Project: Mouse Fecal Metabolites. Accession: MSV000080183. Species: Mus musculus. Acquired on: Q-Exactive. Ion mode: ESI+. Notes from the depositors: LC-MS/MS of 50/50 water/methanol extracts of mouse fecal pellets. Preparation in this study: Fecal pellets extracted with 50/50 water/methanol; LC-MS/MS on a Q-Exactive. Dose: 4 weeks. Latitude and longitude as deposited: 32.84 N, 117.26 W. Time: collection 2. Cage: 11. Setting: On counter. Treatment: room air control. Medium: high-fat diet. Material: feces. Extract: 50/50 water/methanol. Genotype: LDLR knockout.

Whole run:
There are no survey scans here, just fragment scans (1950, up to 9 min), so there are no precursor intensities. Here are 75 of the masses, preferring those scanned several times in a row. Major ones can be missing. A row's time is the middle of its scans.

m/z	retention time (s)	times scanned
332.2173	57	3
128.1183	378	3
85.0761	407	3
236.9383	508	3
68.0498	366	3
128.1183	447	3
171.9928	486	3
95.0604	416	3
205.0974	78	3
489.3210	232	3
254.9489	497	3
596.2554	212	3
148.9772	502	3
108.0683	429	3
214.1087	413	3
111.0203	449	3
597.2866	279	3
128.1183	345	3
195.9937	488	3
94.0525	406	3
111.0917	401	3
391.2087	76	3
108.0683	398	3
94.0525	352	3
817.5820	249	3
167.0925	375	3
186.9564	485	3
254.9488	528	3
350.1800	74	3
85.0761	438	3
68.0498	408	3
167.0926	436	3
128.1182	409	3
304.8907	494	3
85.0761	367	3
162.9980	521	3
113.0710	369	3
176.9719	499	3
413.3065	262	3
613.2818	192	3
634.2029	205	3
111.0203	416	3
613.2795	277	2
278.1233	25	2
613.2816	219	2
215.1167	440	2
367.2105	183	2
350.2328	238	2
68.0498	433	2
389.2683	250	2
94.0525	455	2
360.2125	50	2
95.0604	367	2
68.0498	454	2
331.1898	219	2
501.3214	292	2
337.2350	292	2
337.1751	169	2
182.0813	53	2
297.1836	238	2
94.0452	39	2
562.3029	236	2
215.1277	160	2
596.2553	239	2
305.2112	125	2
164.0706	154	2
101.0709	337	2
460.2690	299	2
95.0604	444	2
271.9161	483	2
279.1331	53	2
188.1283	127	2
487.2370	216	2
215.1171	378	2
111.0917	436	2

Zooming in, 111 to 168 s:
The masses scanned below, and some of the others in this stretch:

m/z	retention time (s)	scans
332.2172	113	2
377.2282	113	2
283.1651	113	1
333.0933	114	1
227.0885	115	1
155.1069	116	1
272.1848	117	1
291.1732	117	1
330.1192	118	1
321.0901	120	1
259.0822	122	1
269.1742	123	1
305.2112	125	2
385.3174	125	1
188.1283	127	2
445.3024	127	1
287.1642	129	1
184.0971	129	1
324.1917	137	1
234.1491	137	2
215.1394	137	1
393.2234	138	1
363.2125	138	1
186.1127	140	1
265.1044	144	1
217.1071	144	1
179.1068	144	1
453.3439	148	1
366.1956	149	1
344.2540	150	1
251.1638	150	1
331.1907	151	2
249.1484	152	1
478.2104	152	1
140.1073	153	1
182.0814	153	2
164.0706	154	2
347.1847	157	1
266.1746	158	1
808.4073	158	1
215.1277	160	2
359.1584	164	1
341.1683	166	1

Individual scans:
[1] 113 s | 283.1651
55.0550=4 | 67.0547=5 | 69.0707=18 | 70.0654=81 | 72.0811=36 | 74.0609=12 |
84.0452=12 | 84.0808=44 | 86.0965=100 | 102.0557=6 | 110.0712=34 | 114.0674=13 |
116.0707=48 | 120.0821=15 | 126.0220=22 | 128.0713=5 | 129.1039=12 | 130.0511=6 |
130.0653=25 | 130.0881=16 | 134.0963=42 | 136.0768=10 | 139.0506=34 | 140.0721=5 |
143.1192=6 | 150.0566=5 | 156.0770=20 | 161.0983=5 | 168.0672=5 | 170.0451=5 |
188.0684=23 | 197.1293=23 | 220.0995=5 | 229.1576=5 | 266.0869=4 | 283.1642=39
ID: Best ion formula, uncertain: C14H23N2O4+. Another ion of the same compound would help confirm this. Confidence 0.87.
Peak formulas, by exact mass: 283.1642 C14H23N2O4+ precursor; 197.1293 C10H17N2O2+ loss of C4H6O2; 170.0451 C7H8NO4+ loss of C7H15N; 139.0506 C6H7N2O2+ loss of C8H16O2; 134.0963 C9H12N+ loss of C5H11NO4; 130.0653 C9H8N+; 128.0713 C6H10NO2+ loss of C8H13NO2; 116.0707 C5H10NO2+ loss of C9H13NO2; 102.0557 C4H8NO2+ loss of C10H15NO2; 86.0965 C5H12N+ loss of C9H11NO4; 84.0808 C5H10N+ loss of C9H13NO4; 84.0452 C4H6NO+ loss of C10H17NO3; 74.0609 C3H8NO+; 72.0811 C4H10N+; 70.0654 C4H8N+; 69.0707 C5H9+; 67.0547 C5H7+; 55.0550 C4H7+

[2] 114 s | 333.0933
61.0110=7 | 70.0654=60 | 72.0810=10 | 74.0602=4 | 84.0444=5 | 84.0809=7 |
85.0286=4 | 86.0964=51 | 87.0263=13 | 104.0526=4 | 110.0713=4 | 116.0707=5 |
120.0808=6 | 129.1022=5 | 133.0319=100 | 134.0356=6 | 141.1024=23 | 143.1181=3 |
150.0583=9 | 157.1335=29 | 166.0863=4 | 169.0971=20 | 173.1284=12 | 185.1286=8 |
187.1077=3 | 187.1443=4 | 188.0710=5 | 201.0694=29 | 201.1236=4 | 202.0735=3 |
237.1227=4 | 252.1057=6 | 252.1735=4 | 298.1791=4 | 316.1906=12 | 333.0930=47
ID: Low-mass fragments fit 120.0808 C8H10N+, 86.0964 C5H12N+, 84.0809 C5H10N+, 72.0810 C4H10N+, 70.0654 C4H8N+. Possible markers: 86.0964 (leucine or isoleucine immonium), 70.0654 (proline immonium). Ranked ion formulas (unconfirmed): C13H21N2O4S2+, score 0.17.

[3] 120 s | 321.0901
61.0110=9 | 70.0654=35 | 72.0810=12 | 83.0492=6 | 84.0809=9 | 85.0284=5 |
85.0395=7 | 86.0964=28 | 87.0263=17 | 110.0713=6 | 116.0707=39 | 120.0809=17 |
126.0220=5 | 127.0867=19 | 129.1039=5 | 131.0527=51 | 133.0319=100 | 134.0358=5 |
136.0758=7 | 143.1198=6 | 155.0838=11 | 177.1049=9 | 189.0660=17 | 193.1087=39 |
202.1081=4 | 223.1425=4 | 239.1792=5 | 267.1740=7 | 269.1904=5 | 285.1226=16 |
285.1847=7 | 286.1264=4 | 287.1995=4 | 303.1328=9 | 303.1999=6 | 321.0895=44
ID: Low-mass fragments fit 120.0809 C8H10N+, 116.0707 C5H10NO2+, 86.0964 C5H12N+, 85.0395 C3H5N2O+, 84.0809 C5H10N+, 72.0810 C4H10N+, 70.0654 C4H8N+. Possible markers: 120.0809 (phenylalanine immonium), 86.0964 (leucine or isoleucine immonium), 70.0654 (proline immonium). Ranked ion formulas (unconfirmed): C15H17N2O4S+, score 0.30.

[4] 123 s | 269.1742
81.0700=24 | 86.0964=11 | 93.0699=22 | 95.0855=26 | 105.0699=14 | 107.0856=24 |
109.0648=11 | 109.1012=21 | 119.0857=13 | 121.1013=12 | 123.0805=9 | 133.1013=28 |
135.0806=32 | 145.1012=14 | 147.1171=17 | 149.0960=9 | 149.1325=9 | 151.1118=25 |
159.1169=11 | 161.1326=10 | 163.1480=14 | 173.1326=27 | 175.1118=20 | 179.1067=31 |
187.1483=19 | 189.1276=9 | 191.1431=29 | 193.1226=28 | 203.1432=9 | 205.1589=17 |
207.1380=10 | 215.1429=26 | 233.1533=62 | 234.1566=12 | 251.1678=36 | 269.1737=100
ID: Neutral losses: 2 H2O to 233.1533, 3 H2O to 215.1429, CH2O2 + H2O to 205.1589. Low-mass fragments fit 163.1480 C12H19+, 161.1326 C12H17+, 149.1325 C11H17+, 147.1171 C11H15+, 133.1013 C10H13+, 121.1013 C9H13+, 119.0857 C9H11+, 109.1012 C8H13+, 107.0856 C8H11+, 105.0699 C8H9+, 95.0855 C7H11+, 93.0699 C7H9+, 86.0964 C5H12N+, 81.0700 C6H9+. Possible markers: 86.0964 (leucine or isoleucine immonium).

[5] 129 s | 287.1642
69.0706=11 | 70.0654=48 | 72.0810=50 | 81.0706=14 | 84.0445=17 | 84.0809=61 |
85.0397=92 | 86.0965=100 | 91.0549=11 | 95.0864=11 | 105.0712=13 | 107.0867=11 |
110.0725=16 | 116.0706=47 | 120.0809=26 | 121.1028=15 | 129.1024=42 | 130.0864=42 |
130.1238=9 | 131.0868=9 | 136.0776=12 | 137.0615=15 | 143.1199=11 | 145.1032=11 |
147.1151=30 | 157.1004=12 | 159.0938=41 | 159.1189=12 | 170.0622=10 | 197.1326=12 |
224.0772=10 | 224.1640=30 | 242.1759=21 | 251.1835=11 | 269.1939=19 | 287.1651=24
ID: Low-mass fragments fit 157.1004 C12H13+, 120.0809 C8H10N+, 95.0864 C7H11+, 91.0549 C7H7+, 86.0965 C5H12N+, 85.0397 C3H5N2O+, 84.0809 C5H10N+, 84.0445 C4H6NO+, 81.0706 C6H9+, 72.0810 C4H10N+, 70.0654 C4H8N+, 69.0706 C5H9+. Possible markers: 120.0809 (phenylalanine immonium), 86.0965 (leucine or isoleucine immonium), 84.0809 (lysine or pipecolate immonium).

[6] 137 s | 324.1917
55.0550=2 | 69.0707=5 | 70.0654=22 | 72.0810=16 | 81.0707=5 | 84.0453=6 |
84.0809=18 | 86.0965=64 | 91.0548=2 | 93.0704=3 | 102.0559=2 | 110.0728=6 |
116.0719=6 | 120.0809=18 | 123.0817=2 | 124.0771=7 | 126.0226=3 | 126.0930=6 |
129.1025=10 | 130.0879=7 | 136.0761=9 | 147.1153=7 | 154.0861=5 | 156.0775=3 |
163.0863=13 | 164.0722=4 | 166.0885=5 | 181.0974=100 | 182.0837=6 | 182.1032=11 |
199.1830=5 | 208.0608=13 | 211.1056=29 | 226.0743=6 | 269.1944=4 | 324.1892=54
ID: Best ion formula, uncertain: C14H27N3NaO4+. Confidence 0.50.
Peak formulas, by exact mass: 324.1892 C14H27N3NaO4+ precursor; 211.1056 C8H16N2NaO3+ loss of C6H11NO; 181.0974 C9H13N2O2+; 163.0863 C9H11N2O+; 154.0861 C8H12NO2+ loss of C6H15N2NaO2; 136.0761 C8H10NO+; 129.1025 C6H13N2O+ loss of C8H14NNaO3; 120.0809 C8H10N+; 86.0965 C5H12N+; 84.0809 C5H10N+; 84.0453 C4H6NO+; 81.0707 C6H9+; 72.0810 C4H10N+; 70.0654 C4H8N+; 69.0707 C5H9+

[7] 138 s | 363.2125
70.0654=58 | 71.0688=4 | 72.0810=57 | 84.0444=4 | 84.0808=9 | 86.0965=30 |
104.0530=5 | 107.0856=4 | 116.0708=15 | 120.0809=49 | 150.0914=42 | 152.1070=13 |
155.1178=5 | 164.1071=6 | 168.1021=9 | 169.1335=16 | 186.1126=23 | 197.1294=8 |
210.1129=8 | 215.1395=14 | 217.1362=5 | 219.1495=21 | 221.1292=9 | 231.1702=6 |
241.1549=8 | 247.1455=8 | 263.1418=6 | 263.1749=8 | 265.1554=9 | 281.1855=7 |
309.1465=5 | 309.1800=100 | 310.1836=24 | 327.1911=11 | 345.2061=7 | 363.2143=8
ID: Likely formula C16H30N2O7 ([M+H]+, ion C16H31N2O7+). Confidence 0.88.
Peak formulas, by exact mass: 363.2143 C16H31N2O7+ precursor; 327.1911 C16H27N2O5+ loss of 2 H2O; 309.1800 C16H25N2O4+ loss of 3 H2O; 281.1855 C15H25N2O3+; 265.1554 C14H21N2O3+; 263.1749 C15H23N2O2+; 247.1455 C14H19N2O2+; 241.1549 C12H21N2O3+ loss of C4H10O4; 231.1702 C11H23N2O3+ loss of C5H8O4; 219.1495 C13H19N2O+; 215.1395 C10H19N2O3+ loss of C6H12O4; 197.1294 C10H17N2O2+ loss of C6H14O5; 186.1126 C9H16NO3+ loss of C7H15NO4; 169.1335 C9H17N2O+ loss of C7H14O6; 168.1021 C9H14NO2+ loss of C7H17NO5; 164.1071 C10H14NO+; 155.1178 C8H15N2O+; 152.1070 C9H14NO+; 150.0914 C9H12NO+; 120.0809 C8H10N+; 116.0708 C5H10NO2+; 107.0856 C8H11+; 86.0965 C5H12N+; 84.0808 C5H10N+; 84.0444 C4H6NO+; 72.0810 C4H10N+; 70.0654 C4H8N+

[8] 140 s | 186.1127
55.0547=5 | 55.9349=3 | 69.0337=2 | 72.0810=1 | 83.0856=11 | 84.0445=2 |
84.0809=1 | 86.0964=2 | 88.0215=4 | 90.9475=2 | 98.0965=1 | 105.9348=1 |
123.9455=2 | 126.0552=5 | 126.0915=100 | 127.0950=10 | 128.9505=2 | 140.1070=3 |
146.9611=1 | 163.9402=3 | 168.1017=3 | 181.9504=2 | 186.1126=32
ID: Level 3: related to the [M+H]+ ion of Levetiracetam acid, CCC(C(=O)O)N1CCCC1=O, with +CH2 (+14.0157 Da). Likely C9H15NO3, observed as [M+H]+. The scaffold is a hypothesis.
Peak formulas, by exact mass: 186.1126 C9H16NO3+ precursor; 168.1017 C9H14NO2+ loss of H2O; 140.1070 C8H14NO+ loss of CH2O2; 126.0915 C7H12NO+ loss of C2H4O2; 98.0965 C6H12N+ loss of C3H4O3; 84.0809 C5H10N+ loss of C4H6O3; 72.0810 C4H10N+ loss of C5H6O3; 69.0337 C4H5O+ loss of C5H11NO2; 55.0547 C4H7+ loss of C5H9NO3

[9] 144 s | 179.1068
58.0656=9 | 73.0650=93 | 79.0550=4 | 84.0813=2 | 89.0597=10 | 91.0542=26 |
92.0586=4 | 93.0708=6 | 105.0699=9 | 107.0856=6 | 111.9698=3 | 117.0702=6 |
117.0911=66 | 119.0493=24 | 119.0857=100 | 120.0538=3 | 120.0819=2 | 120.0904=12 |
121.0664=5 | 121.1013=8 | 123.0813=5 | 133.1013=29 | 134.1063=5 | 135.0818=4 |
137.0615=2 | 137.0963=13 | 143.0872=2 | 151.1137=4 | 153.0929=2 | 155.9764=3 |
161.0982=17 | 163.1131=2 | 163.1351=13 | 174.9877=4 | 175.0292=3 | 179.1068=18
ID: Likely formula C11H14O2 ([M+H]+, ion C11H15O2+). Confidence 0.91.
Peak formulas, by exact mass: 179.1068 C11H15O2+ precursor; 137.0963 C9H13O+ loss of C2H2O; 133.1013 C10H13+ loss of CH2O2; 123.0813 C8H11O+ loss of C3H4O; 121.1013 C9H13+ loss of C2H2O2; 119.0857 C9H11+ loss of C2H4O2; 119.0493 C8H7O+ loss of C3H8O; 117.0702 C9H9+ loss of C2H6O2; 107.0856 C8H11+ loss of C3H4O2; 105.0699 C8H9+ loss of C3H6O2; 93.0708 C7H9+ loss of C4H6O2; 91.0542 C7H7+ loss of C4H8O2; 73.0650 C4H9O+ loss of C7H6O

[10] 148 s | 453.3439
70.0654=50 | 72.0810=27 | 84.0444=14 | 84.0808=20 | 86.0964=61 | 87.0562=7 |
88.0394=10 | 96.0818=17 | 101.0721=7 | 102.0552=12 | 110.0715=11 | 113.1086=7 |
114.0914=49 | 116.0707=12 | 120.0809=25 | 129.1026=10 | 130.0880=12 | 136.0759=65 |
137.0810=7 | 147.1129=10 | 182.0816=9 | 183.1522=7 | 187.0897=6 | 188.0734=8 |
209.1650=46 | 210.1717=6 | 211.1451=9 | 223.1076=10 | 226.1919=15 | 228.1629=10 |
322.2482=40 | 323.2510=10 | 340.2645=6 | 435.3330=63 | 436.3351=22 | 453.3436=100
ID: Best ion formula, uncertain: C24H45N4O4+. Confidence 0.60.
Peak formulas, by exact mass: 453.3436 C24H45N4O4+ precursor; 435.3330 C24H43N4O3+ loss of H2O; 340.2645 C23H34NO+; 322.2482 C18H32N3O2+ loss of C6H13NO2; 228.1629 C15H20N2+•; 226.1919 C12H24N3O+; 223.1076 C11H15N2O3+; 211.1451 C11H19N2O2+; 209.1650 C12H21N2O+; 182.0816 C9H12NO3+; 147.1129 C6H15N2O2+; 136.0759 C8H10NO+; 129.1026 C6H13N2O+; 120.0809 C8H10N+; 116.0707 C5H10NO2+; 114.0914 C6H12NO+; 110.0715 C5H8N3+; 102.0552 C4H8NO2+; 96.0818 C6H10N+; 88.0394 C3H6NO2+; 87.0562 C3H7N2O+; 86.0964 C5H12N+; 84.0808 C5H10N+; 84.0444 C4H6NO+; 72.0810 C4H10N+; 70.0654 C4H8N+

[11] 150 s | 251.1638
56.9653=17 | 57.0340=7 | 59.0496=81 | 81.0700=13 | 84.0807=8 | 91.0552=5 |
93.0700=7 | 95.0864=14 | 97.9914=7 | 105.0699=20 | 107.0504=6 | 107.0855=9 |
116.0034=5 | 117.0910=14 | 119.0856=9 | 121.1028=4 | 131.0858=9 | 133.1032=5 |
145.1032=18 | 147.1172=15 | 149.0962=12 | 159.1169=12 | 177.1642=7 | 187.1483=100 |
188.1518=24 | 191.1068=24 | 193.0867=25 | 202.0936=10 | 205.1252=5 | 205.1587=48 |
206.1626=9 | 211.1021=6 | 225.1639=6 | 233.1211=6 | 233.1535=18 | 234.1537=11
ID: Likely formula C15H22O3 ([M+H]+, ion C15H23O3+). Confidence 0.96.
Peak formulas, by exact mass: 233.1535 C15H21O2+ loss of H2O; 205.1587 C14H21O+ loss of CH2O2; 193.0867 C11H13O3+ loss of C4H10; 191.1068 C12H15O2+ loss of C3H8O; 187.1483 C14H19+ loss of CH2O2 + H2O; 177.1642 C13H21+ loss of C2H2O3; 159.1169 C12H15+ loss of C3H8O3; 149.0962 C10H13O+ loss of C5H10O2; 147.1172 C11H15+ loss of C4H8O3; 131.0858 C10H11+ loss of C5H12O3; 119.0856 C9H11+ loss of C6H12O3; 117.0910 C6H13O2+ loss of C9H10O; 107.0855 C8H11+ loss of C7H12O3; 105.0699 C8H9+ loss of C7H14O3; 95.0864 C7H11+ loss of C8H12O3; 93.0700 C7H9+ loss of C8H14O3; 91.0552 C7H7+ loss of C8H16O3; 81.0700 C6H9+ loss of C9H14O3; 59.0496 C3H7O+ loss of C12H16O2; 57.0340 C3H5O+ loss of C12H18O2

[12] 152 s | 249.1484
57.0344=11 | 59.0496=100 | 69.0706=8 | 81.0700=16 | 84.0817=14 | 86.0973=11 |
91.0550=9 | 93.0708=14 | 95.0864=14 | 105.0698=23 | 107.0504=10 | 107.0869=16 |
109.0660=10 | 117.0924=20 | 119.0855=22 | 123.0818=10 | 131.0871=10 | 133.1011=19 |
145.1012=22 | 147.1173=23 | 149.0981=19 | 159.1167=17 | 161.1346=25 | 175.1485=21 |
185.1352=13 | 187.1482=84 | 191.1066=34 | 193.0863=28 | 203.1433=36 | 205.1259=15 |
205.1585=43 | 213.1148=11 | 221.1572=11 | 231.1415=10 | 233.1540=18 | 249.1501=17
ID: Formula only (level 4): ion C15H21O3+; adduct uncertain.
Peak formulas, by exact mass: 249.1501 C15H21O3+ precursor; 205.1585 C14H21O+ loss of CO2; 203.1433 C14H19O+ loss of CH2O2; 193.0863 C11H13O3+ loss of C4H8; 191.1066 C12H15O2+ loss of C3H6O; 187.1482 C14H19+ loss of CH2O3; 175.1485 C13H19+ loss of C2H2O3; 159.1167 C12H15+ loss of C3H6O3; 147.1173 C11H15+ loss of C4H6O3; 145.1012 C11H13+ loss of C4H8O3; 133.1011 C10H13+ loss of C5H8O3; 119.0855 C9H11+ loss of C6H10O3; 105.0698 C8H9+ loss of C7H12O3; 95.0864 C7H11+ loss of C8H10O3; 93.0708 C7H9+ loss of C8H12O3; 91.0550 C7H7+ loss of C8H14O3; 81.0700 C6H9+ loss of C9H12O3; 69.0706 C5H9+ loss of C10H12O3; 59.0496 C3H7O+ loss of C12H14O2; 57.0344 C3H5O+ loss of C12H16O2

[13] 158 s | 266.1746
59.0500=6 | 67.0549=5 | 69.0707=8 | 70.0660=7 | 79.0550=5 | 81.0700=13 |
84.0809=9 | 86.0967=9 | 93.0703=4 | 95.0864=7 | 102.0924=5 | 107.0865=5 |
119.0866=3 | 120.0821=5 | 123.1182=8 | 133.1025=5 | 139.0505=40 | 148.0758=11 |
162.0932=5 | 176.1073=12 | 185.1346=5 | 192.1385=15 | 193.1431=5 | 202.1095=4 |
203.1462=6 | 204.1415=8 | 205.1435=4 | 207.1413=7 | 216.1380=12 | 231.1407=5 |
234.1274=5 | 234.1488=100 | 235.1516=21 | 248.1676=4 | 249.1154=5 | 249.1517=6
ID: Likely formula C15H23NO3 ([M+H]+, ion C15H24NO3+). Confidence 0.90.
Peak formulas, by exact mass: 234.1488 C14H20NO2+ loss of CH4O; 216.1380 C14H18NO+; 192.1385 C12H18NO+ loss of C3H6O2; 176.1073 C11H14NO+ loss of C4H10O2; 148.0758 C9H10NO+ loss of C6H14O2; 107.0865 C8H11+ loss of C7H13NO3; 102.0924 C5H12NO+ loss of C10H12O2; 95.0864 C7H11+ loss of C8H13NO3; 86.0967 C5H12N+ loss of C10H12O3; 84.0809 C5H10N+ loss of C10H14O3; 81.0700 C6H9+ loss of C9H15NO3; 79.0550 C6H7+ loss of C9H17NO3; 70.0660 C4H8N+ loss of C11H16O3; 69.0707 C5H9+ loss of C10H15NO3; 67.0549 C5H7+ loss of C10H17NO3; 59.0500 C3H7O+

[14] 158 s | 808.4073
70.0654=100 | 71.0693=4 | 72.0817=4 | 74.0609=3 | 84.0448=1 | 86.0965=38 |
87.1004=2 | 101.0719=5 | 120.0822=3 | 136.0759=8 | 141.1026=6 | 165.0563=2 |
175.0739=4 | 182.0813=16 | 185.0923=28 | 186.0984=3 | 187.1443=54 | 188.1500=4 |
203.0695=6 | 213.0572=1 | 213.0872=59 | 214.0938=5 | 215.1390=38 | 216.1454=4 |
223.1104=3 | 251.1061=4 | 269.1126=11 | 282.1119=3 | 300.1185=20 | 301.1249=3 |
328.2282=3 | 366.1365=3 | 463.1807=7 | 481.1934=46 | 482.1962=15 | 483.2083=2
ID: Likely formula C37H57N7O13 ([M+H]+, ion C37H58N7O13+). Confidence 0.74.
Peak formulas, by exact mass: 300.1185 C12H18N3O6+; 269.1126 C12H17N2O5+; 251.1061 C17H15O2+; 215.1390 C10H19N2O3+; 214.0938 C7H12N5O3+; 213.0872 C9H13N2O4+; 203.0695 C12H11O3+; 187.1443 C9H19N2O2+; 185.0923 C8H13N2O3+; 182.0813 C9H12NO3+; 141.1026 C7H13N2O+; 136.0759 C8H10NO+; 101.0719 C4H9N2O+; 86.0965 C5H12N+; 70.0654 C4H8N+

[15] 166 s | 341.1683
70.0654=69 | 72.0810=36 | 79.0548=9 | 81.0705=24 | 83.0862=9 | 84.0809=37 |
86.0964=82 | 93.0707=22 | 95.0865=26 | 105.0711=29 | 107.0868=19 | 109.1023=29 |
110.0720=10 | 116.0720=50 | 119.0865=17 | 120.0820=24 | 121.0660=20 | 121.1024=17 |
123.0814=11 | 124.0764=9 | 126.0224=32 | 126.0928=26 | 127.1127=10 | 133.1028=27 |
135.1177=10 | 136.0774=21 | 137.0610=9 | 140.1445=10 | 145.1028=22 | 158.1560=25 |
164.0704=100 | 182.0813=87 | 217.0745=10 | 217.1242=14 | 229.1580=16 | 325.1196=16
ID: Low-mass fragments fit 135.1177 C10H15+, 127.1127 C8H15O+, 124.0764 C7H10NO+, 123.0814 C8H11O+, 119.0865 C9H11+, 95.0865 C7H11+, 93.0707 C7H9+, 86.0964 C5H12N+, 84.0809 C5H10N+, 83.0862 C6H11+, 81.0705 C6H9+, 79.0548 C6H7+, 72.0810 C4H10N+, 70.0654 C4H8N+. Possible markers: 86.0964 (leucine or isoleucine immonium), 84.0809 (lysine or pipecolate immonium), 70.0654 (proline immonium).

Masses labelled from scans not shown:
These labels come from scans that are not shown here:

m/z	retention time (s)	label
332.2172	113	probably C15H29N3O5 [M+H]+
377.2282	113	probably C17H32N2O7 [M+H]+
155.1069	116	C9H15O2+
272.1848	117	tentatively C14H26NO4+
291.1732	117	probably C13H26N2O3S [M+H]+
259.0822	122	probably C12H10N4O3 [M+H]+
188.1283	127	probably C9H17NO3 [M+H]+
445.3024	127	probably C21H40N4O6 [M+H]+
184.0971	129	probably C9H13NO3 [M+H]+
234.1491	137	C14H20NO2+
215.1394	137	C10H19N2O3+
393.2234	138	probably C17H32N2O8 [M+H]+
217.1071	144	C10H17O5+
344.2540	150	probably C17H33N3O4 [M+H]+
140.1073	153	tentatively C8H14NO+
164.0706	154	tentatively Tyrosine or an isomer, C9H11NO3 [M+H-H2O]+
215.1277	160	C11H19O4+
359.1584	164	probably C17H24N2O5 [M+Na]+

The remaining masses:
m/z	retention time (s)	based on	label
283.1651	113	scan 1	tentatively C14H23N2O4+
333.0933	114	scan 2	no label
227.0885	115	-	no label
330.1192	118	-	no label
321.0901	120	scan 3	no label
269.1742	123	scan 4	no label
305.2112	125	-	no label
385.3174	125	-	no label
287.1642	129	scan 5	no label
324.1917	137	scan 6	tentatively C14H27N3NaO4+
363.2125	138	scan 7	probably C16H30N2O7 [M+H]+
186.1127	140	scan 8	probably C9H15NO3 [M+H]+
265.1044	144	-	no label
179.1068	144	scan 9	probably C11H14O2 [M+H]+
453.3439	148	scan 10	tentatively C24H45N4O4+
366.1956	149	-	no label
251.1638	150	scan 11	probably C15H22O3 [M+H]+
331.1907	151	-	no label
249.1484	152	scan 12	C15H21O3+
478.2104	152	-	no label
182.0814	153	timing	probably [M+H]+ of the molecule that gives 164.0706 (tentatively Tyrosine or an isomer)
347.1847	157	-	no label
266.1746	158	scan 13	probably C15H23NO3 [M+H]+
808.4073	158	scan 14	probably C37H57N7O13 [M+H]+
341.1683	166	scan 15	no label

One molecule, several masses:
- At 154 s, 2 masses probably come from one molecule, tentatively Tyrosine or an isomer (C9H11NO3): 164.0706 [M+H-H2O]+ and 182.0814 [M+H]+.